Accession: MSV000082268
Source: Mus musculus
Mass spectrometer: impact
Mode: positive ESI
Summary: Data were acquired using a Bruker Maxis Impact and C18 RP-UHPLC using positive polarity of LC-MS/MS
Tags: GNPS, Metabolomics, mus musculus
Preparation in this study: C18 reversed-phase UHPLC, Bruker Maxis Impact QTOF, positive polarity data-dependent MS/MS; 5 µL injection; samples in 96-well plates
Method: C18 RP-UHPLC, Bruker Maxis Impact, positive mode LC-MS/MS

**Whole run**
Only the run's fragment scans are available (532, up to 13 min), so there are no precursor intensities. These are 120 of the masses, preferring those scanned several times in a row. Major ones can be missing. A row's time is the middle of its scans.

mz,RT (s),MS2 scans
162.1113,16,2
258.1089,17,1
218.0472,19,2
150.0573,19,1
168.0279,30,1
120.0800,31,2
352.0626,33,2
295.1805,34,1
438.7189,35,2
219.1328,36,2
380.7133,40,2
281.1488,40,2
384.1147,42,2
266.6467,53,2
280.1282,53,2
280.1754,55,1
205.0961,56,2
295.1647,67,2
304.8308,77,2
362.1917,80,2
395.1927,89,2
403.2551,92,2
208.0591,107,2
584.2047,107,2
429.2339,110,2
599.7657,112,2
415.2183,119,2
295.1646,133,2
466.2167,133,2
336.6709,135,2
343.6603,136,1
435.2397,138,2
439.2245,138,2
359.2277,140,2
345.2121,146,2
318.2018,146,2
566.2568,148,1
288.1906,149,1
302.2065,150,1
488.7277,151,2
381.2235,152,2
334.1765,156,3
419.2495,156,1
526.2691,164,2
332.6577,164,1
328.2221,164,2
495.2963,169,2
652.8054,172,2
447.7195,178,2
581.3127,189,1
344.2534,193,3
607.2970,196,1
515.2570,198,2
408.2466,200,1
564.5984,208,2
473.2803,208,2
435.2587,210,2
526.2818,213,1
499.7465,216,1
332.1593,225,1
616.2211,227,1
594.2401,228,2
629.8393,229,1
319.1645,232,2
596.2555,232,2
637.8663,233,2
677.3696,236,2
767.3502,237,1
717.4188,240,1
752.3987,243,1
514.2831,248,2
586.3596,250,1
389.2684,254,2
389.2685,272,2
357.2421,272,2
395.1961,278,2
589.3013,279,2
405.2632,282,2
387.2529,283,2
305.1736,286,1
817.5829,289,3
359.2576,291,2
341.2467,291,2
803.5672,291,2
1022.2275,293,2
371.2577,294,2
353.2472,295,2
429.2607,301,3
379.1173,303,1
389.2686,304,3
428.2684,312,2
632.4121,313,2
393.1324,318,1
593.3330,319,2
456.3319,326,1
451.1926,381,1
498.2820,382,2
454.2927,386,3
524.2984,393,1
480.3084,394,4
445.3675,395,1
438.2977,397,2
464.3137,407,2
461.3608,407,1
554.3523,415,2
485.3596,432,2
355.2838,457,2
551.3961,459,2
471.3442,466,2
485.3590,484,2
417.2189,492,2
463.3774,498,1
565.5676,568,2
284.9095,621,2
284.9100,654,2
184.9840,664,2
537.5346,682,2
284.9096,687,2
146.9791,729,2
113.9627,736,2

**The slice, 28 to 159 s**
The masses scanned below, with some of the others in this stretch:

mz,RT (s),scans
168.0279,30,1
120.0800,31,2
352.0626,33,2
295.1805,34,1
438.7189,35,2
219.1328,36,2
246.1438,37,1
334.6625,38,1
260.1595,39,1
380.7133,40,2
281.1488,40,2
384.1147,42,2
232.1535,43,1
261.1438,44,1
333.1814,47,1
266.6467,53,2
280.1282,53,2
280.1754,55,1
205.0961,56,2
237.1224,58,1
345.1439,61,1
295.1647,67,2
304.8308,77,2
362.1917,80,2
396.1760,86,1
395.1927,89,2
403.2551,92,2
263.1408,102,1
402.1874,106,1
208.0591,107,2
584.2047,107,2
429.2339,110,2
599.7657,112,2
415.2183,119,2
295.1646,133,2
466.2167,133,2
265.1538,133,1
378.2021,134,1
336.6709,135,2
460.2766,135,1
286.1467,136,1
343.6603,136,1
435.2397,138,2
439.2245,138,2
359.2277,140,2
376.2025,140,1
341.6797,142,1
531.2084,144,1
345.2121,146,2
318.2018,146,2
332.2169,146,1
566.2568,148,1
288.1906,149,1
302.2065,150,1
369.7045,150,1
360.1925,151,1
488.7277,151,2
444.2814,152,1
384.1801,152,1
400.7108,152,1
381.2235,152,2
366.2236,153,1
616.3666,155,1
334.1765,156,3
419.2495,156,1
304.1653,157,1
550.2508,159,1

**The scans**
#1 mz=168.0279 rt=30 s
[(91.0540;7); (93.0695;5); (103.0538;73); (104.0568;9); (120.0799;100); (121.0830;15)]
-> Composition C7H6NO4+; not identified further. Much of the strong signal is not assigned to this ion.

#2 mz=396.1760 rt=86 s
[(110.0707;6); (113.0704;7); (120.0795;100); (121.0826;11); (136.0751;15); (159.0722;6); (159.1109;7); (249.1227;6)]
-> C18H26N3O7+; most likely C18H25N3O7 as [M+H]+. No structure assigned. A better scan would help confirm this.
Ranked candidates for C18H25N3O7 [M+H]+: Phe-Glu-Thr, CC(O)C(NC(=O)C(CCC(=O)O)NC(=O)C(N)Cc1ccccc1)C(=O)O 6% | Glu-Phe-Thr, CC(O)C(NC(=O)C(Cc1ccccc1)NC(=O)C(N)CCC(=O)O)C(=O)O 4% | other 90%
Assigned peaks: 110.0707 C5H8N3+ | 113.0704 C5H9N2O+ | 136.0751 C8H10NO+ | 159.1109 C7H15N2O2+ | 249.1227 C13H17N2O3+

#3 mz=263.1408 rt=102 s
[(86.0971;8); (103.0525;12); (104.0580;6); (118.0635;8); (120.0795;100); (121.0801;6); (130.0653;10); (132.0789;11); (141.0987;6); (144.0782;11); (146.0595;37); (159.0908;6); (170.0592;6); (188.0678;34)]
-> No formula scored well. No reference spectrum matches.

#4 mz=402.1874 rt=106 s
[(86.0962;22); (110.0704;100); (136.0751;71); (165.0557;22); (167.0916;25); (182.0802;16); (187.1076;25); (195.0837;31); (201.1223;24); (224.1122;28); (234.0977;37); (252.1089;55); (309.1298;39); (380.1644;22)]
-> By mass alone: 136.0751 C8H10NO+, 110.0704 C5H8N3+, 86.0962 C5H12N+. Often a marker: 136.0751 (tyrosine immonium), 110.0704 (histidine immonium), 86.0962 (leucine or isoleucine immonium); isomers are possible. No formula scored well. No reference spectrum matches.

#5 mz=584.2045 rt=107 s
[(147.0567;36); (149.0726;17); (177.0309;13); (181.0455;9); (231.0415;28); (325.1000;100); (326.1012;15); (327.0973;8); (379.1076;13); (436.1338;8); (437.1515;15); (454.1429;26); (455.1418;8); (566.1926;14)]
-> Tentative composition C21H38N5O10S2+.
Assigned peaks: 149.0726 C5H13N2OS+ | 181.0455 C5H13N2OS2+ | 454.1429 C20H28N3O5S2+ | 455.1418 C15H27N4O10S+ | 566.1926 C21H36N5O9S2+ (loss of H2O)

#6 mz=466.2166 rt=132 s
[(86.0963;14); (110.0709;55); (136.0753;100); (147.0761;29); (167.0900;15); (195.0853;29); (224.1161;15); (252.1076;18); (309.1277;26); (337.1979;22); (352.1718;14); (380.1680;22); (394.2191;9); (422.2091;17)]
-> By mass alone: 136.0753 C8H10NO+, 86.0963 C5H12N+. Often a marker: 136.0753 (tyrosine immonium); isomers are possible. No formula scored well. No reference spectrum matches.

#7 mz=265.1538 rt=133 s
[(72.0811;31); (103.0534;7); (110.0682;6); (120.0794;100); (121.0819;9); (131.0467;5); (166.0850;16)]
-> C14H21N2O3+; most likely C14H20N2O3 as [M+H]+. No structure assigned. Class: Carboxylic acids and derivatives.
Ranked candidates for C14H20N2O3 [M+H]+: Valylphenylalanine, CC(C)C(N)C(=O)NC(Cc1ccccc1)C(=O)O 10% | other 90%
Assigned peaks: 72.0811 C4H10N+ | 103.0534 C8H7+ | 166.0850 C9H12NO2+ (loss of C5H9NO)

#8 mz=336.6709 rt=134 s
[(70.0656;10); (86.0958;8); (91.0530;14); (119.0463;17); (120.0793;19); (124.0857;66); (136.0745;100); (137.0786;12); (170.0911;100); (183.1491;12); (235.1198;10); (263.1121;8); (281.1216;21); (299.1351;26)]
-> By mass alone: 124.0857 C6H10N3+, 91.0530 C7H7+, 86.0958 C5H12N+, 70.0656 C4H8N+. No formula scored well. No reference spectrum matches.

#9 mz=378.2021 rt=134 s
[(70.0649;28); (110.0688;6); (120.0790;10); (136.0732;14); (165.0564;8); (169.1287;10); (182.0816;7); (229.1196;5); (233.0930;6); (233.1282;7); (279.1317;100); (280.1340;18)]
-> Tentatively Val-Pro-Tyr, CC(C)C(N)C(=O)N1CCCC1C(=O)NC(Cc1ccc(O)cc1)C(=O)O or a related isomer (C19H27N3O5, [M+H]+).
Assigned peaks: 70.0649 C4H8N+ | 233.1282 C13H17N2O2+ | 279.1317 C14H19N2O4+ (loss of C5H9NO)

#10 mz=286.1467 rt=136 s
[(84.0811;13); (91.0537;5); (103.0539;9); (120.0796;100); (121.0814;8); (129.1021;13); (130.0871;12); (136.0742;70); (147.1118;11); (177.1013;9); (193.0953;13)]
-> By mass alone: 147.1118 C6H15N2O2+, 129.1021 C6H13N2O+, 91.0537 C7H7+. Candidate ion formulas, none certain: C14H24NO3S+ 0.46. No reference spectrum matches.

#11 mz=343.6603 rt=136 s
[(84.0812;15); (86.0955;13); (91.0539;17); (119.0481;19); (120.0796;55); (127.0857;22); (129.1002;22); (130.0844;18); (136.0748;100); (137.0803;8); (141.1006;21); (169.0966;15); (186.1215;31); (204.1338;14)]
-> By mass alone: 91.0539 C7H7+, 86.0955 C5H12N+. Often a marker: 91.0539 (benzyl or tropylium); isomers are possible. No formula scored well. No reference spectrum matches.

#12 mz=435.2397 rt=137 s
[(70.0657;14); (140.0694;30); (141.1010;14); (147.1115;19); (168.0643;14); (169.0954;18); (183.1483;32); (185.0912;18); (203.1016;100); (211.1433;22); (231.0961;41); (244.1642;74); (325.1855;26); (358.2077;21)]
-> Probably not a sample metabolite as such: magnesium adduct ion, MgC15H38N3O8Na+.

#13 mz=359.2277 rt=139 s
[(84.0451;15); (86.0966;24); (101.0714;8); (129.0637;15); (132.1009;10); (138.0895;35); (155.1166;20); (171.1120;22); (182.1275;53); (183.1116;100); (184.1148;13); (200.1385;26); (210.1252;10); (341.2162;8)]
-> Tentatively Gln-Val-Leu, CC(C)CC(NC(=O)C(NC(=O)C(N)CCC(N)=O)C(C)C)C(=O)O or a related isomer (C16H30N4O5, [M+H]+).
Ranked candidates for C16H30N4O5 [M+H]+: Gln-Val-Leu, CC(C)CC(NC(=O)C(NC(=O)C(N)CCC(N)=O)C(C)C)C(=O)O 37% | Gln-Val-Ile, CCC(C)C(NC(=O)C(NC(=O)C(N)CCC(N)=O)C(C)C)C(=O)O 11% | other 52%
Assigned peaks: 86.0966 C5H12N+ | 132.1009 C6H14NO2+ | 138.0895 C8H12NO+ | 155.1166 C8H15N2O+ | 171.1120 C8H15N2O2+ | 182.1275 C9H16N3O+ | 183.1116 C9H15N2O2+ | 200.1385 C9H18N3O2+ | 210.1252 C15H16N+ | 341.2162 C16H29N4O4+ (loss of H2O)

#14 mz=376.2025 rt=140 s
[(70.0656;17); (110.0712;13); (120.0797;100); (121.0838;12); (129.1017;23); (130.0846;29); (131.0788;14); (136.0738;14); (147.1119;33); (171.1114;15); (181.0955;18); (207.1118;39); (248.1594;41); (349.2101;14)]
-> By mass alone: 147.1119 C6H15N2O2+, 129.1017 C6H13N2O+. No formula scored well. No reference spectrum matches.

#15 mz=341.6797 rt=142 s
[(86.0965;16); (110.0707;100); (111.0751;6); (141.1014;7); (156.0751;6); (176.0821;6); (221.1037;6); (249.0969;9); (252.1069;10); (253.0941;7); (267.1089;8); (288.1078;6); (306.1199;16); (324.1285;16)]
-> By mass alone: 141.1014 C7H13N2O+, 86.0965 C5H12N+. Often a marker: 86.0965 (leucine or isoleucine immonium); isomers are possible. No formula scored well. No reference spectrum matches.

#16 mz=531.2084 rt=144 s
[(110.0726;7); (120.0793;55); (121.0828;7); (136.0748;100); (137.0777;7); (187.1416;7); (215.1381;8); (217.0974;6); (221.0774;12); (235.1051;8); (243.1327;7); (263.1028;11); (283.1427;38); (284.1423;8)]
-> Tentative composition C25H31N4O9+.
Assigned peaks: 136.0748 C8H10NO+ | 215.1381 C10H19N2O3+ | 221.0774 C10H11N3O3+• | 235.1051 C12H15N2O3+ | 243.1327 C11H19N2O4+ | 263.1028 C16H13N3O+• | 283.1427 C17H19N2O2+

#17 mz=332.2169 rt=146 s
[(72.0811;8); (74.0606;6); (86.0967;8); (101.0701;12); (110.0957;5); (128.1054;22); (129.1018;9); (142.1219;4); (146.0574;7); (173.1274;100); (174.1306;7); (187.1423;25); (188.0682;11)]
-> C15H30N3O5+; most likely C15H29N3O5 as [M+H]+. No structure assigned. Class: Carboxylic acids and derivatives.
Ranked candidates for C15H29N3O5 [M+H]+: Thr-Val-Ile, CCC(C)C(NC(=O)C(NC(=O)C(N)C(C)O)C(C)C)C(=O)O 19% | Thr-Val-Leu, CC(C)CC(NC(=O)C(NC(=O)C(N)C(C)O)C(C)C)C(=O)O 17% | other 64%
Assigned peaks: 72.0811 C4H10N+ | 86.0967 C5H12N+ | 101.0701 C4H9N2O+ | 110.0957 C7H12N+ | 128.1054 C7H14NO+ | 129.1018 C6H13N2O+ | 142.1219 C8H16NO+ | 173.1274 C8H17N2O2+ | 187.1423 C9H19N2O2+

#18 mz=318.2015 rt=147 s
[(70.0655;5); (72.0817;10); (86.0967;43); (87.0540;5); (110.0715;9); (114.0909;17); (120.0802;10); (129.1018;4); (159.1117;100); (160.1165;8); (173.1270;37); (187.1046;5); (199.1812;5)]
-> C14H28N3O5+; most likely C14H27N3O5 as [M+H]+. No structure assigned.
Ranked candidates for C14H27N3O5 [M+H]+: Ser-Val-Ile, CCC(C)C(NC(=O)C(NC(=O)C(N)CO)C(C)C)C(=O)O 20% | Ser-Val-Leu, CC(C)CC(NC(=O)C(NC(=O)C(N)CO)C(C)C)C(=O)O 15% | Ser-Leu-Val, CC(C)CC(NC(=O)C(N)CO)C(=O)NC(C(=O)O)C(C)C 7% | other 58%
Assigned peaks: 70.0655 C4H8N+ | 86.0967 C5H12N+ | 87.0540 C3H7N2O+ | 114.0909 C6H12NO+ | 129.1018 C6H13N2O+ | 159.1117 C7H15N2O2+ | 173.1270 C8H17N2O2+

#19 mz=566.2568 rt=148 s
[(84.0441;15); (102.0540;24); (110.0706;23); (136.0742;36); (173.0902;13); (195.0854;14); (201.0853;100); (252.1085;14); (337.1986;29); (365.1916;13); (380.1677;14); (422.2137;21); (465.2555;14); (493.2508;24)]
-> Tentative composition C24H36N7O9+.
Assigned peaks: 84.0441 C4H6NO+ | 102.0540 C4H8NO2+ | 110.0706 C5H8N3+ | 136.0742 C8H10NO+ | 173.0902 C7H13N2O3+ | 201.0853 C8H13N2O4+ | 380.1677 C19H26NO7+ | 465.2555 C22H35N5O6+• | 493.2508 C23H35N5O7+•

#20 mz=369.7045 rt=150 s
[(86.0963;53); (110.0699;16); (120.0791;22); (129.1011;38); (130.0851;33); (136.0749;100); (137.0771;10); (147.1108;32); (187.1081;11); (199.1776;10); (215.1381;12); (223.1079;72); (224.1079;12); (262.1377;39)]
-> By mass alone: 136.0749 C8H10NO+, 110.0699 C5H8N3+, 86.0963 C5H12N+. Often a marker: 136.0749 (tyrosine immonium), 110.0699 (histidine immonium), 86.0963 (leucine or isoleucine immonium); isomers are possible. No formula scored well. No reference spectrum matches.

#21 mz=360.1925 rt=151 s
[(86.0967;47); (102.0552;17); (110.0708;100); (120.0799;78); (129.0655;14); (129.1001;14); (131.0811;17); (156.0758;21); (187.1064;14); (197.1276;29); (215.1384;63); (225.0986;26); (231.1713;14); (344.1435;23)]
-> By mass alone: 102.0552 C4H8NO2+, 86.0967 C5H12N+. Often a marker: 86.0967 (leucine or isoleucine immonium); isomers are possible. No formula scored well. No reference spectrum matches.

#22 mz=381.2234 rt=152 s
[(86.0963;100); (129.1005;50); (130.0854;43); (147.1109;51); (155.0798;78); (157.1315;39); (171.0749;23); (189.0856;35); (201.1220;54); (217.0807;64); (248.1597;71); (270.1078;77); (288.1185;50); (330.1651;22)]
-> By mass alone: 171.0749 C7H11N2O3+, 86.0963 C5H12N+. Often a marker: 86.0963 (leucine or isoleucine immonium); isomers are possible. No formula scored well. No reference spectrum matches.

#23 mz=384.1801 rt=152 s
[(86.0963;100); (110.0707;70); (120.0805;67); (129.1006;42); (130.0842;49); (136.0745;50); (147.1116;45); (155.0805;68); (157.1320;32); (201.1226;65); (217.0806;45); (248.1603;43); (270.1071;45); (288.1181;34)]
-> By mass alone: 147.1116 C6H15N2O2+, 86.0963 C5H12N+. Often a marker: 86.0963 (leucine or isoleucine immonium); isomers are possible. No formula scored well. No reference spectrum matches.

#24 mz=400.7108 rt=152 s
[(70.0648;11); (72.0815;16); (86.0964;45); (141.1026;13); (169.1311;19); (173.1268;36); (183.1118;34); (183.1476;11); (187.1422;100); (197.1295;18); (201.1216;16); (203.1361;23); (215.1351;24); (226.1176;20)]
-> By mass alone: 86.0964 C5H12N+, 70.0648 C4H8N+. Often a marker: 86.0964 (leucine or isoleucine immonium); isomers are possible. No formula scored well. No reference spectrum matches.

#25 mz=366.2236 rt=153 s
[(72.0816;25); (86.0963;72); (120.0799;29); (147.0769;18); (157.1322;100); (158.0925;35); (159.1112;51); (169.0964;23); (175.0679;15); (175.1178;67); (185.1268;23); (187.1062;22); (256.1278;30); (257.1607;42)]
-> By mass alone: 86.0963 C5H12N+. Often a marker: 86.0963 (leucine or isoleucine immonium); isomers are possible. No formula scored well. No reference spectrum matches.

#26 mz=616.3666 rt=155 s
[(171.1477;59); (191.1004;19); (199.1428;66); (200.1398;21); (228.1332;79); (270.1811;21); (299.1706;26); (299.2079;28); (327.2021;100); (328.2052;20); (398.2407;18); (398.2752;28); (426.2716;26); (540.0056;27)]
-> No formula scored well. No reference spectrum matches.

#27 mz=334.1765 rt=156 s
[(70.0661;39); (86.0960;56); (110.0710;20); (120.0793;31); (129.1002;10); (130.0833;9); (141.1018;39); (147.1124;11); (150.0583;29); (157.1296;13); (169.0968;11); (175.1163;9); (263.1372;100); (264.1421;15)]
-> Tentatively Ala-Pro-Phe, CC(N)C(=O)N1CCCC1C(=O)NC(Cc1ccccc1)C(=O)O or a related isomer (C17H23N3O4, [M+H]+).
Assigned peaks: 86.0960 C5H12N+ | 110.0710 C5H8N3+ | 141.1018 C7H13N2O+ | 147.1124 C6H15N2O2+ | 169.0968 C8H13N2O2+ | 263.1372 C14H19N2O3+ (loss of C3H5NO)

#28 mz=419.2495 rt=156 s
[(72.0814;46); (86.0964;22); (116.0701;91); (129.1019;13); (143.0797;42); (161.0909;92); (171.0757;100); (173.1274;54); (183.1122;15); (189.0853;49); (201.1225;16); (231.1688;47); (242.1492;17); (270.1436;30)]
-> Tentatively CC(C)CC(NC(=O)C(NC(=O)C(NC(=O)C(N)CO)C(C)O)C(C)C)C(=O)O or a related isomer (C18H34N4O7, [M+H]+). Class: Carboxylic acids and derivatives.
Ranked candidates for C18H34N4O7 [M+H]+: CC(C)CC(NC(=O)C(NC(=O)C(NC(=O)C(N)CO)C(C)O)C(C)C)C(=O)O 22% | CCC(C)C(NC(=O)C(NC(=O)C(NC(=O)C(N)CO)C(C)O)C(C)C)C(=O)O (in silico) 4% | other 74%
Assigned peaks: 86.0964 C5H12N+ | 116.0701 C5H10NO2+ | 129.1019 C6H13N2O+ | 143.0797 C6H11N2O2+ | 161.0909 C6H13N2O3+ | 171.0757 C7H11N2O3+ | 173.1274 C8H17N2O2+ | 183.1122 C9H15N2O2+ | 189.0853 C7H13N2O4+ | 201.1225 C9H17N2O3+ | 231.1688 C11H23N2O3+ | 242.1492 C11H20N3O3+ | 270.1436 C12H20N3O4+

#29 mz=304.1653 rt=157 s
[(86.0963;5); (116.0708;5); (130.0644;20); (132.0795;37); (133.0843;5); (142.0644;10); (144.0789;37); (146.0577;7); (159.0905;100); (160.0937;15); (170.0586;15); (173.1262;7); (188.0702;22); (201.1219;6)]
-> Likely tryptophylvaline, CC(C)C(NC(=O)C(N)Cc1c[nH]c2ccccc12)C(=O)O or a close isomer (C16H21N3O3, [M+H]+).
Assigned peaks: 86.0963 C5H12N+ | 116.0708 C5H10NO2+ | 130.0644 C9H8N+ | 132.0795 C9H10N+ | 142.0644 C10H8N+ | 144.0789 C10H10N+ | 159.0905 C10H11N2+ | 170.0586 C11H8NO+ | 188.0702 C11H10NO2+ | 201.1219 C9H17N2O3+

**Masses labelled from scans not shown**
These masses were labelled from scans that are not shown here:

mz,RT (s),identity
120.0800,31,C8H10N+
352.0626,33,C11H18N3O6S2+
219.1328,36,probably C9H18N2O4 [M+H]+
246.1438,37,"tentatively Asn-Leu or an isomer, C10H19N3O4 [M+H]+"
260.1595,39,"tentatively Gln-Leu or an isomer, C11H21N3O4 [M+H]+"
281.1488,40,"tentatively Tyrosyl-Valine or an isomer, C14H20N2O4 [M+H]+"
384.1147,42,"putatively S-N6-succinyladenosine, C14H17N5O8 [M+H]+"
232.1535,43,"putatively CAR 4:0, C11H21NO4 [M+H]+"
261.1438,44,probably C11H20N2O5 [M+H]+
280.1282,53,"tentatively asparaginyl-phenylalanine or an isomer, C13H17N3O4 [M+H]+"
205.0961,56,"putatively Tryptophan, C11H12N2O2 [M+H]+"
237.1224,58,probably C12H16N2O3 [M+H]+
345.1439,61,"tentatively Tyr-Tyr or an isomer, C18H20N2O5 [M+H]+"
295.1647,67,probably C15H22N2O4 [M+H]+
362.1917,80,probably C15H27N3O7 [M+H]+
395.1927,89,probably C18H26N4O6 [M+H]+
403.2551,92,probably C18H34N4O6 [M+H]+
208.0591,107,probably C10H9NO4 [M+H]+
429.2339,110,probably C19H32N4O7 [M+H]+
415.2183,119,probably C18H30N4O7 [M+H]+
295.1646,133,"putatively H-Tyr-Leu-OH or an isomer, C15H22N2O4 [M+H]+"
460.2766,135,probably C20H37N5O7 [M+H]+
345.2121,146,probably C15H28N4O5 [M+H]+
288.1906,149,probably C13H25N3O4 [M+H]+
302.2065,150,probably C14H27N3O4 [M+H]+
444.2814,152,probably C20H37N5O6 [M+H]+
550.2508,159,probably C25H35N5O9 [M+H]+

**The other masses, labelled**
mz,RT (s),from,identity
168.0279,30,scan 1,probably C7H6NO4+ (the spectrum may be mixed)
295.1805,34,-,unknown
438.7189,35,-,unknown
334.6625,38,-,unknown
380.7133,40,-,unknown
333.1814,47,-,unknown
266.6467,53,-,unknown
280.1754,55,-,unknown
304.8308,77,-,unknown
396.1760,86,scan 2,probably C18H25N3O7 [M+H]+
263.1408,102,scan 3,unknown
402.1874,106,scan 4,unknown
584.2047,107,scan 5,tentatively C21H38N5O10S2+
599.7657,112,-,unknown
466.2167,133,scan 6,unknown
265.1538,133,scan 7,probably C14H20N2O3 [M+H]+
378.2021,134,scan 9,"tentatively Val-Pro-Tyr or an isomer, C19H27N3O5 [M+H]+"
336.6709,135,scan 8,unknown
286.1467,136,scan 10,unknown
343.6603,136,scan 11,unknown
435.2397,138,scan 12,probably a magnesium adduct ion
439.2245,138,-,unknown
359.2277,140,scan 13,"tentatively Gln-Val-Leu or an isomer, C16H30N4O5 [M+H]+"
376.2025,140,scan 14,unknown
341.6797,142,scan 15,unknown
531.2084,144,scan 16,tentatively C25H31N4O9+
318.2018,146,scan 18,probably C14H27N3O5 [M+H]+
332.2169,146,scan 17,probably C15H29N3O5 [M+H]+
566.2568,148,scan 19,tentatively C24H36N7O9+
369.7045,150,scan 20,unknown
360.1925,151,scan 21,unknown
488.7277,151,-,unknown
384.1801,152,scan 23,unknown
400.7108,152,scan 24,unknown
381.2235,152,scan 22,unknown
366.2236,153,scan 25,unknown
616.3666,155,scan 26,unknown
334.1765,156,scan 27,"tentatively Ala-Pro-Phe or an isomer, C17H23N3O4 [M+H]+"
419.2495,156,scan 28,"tentatively CC(C)CC(NC(=O)C(NC(=O)C(NC(=O)C(N)CO)C(C)O)C(C)C)C(=O)O or an isomer, C18H34N4O7 [M+H]+"
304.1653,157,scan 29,"likely tryptophylvaline or an isomer, C16H21N3O3 [M+H]+"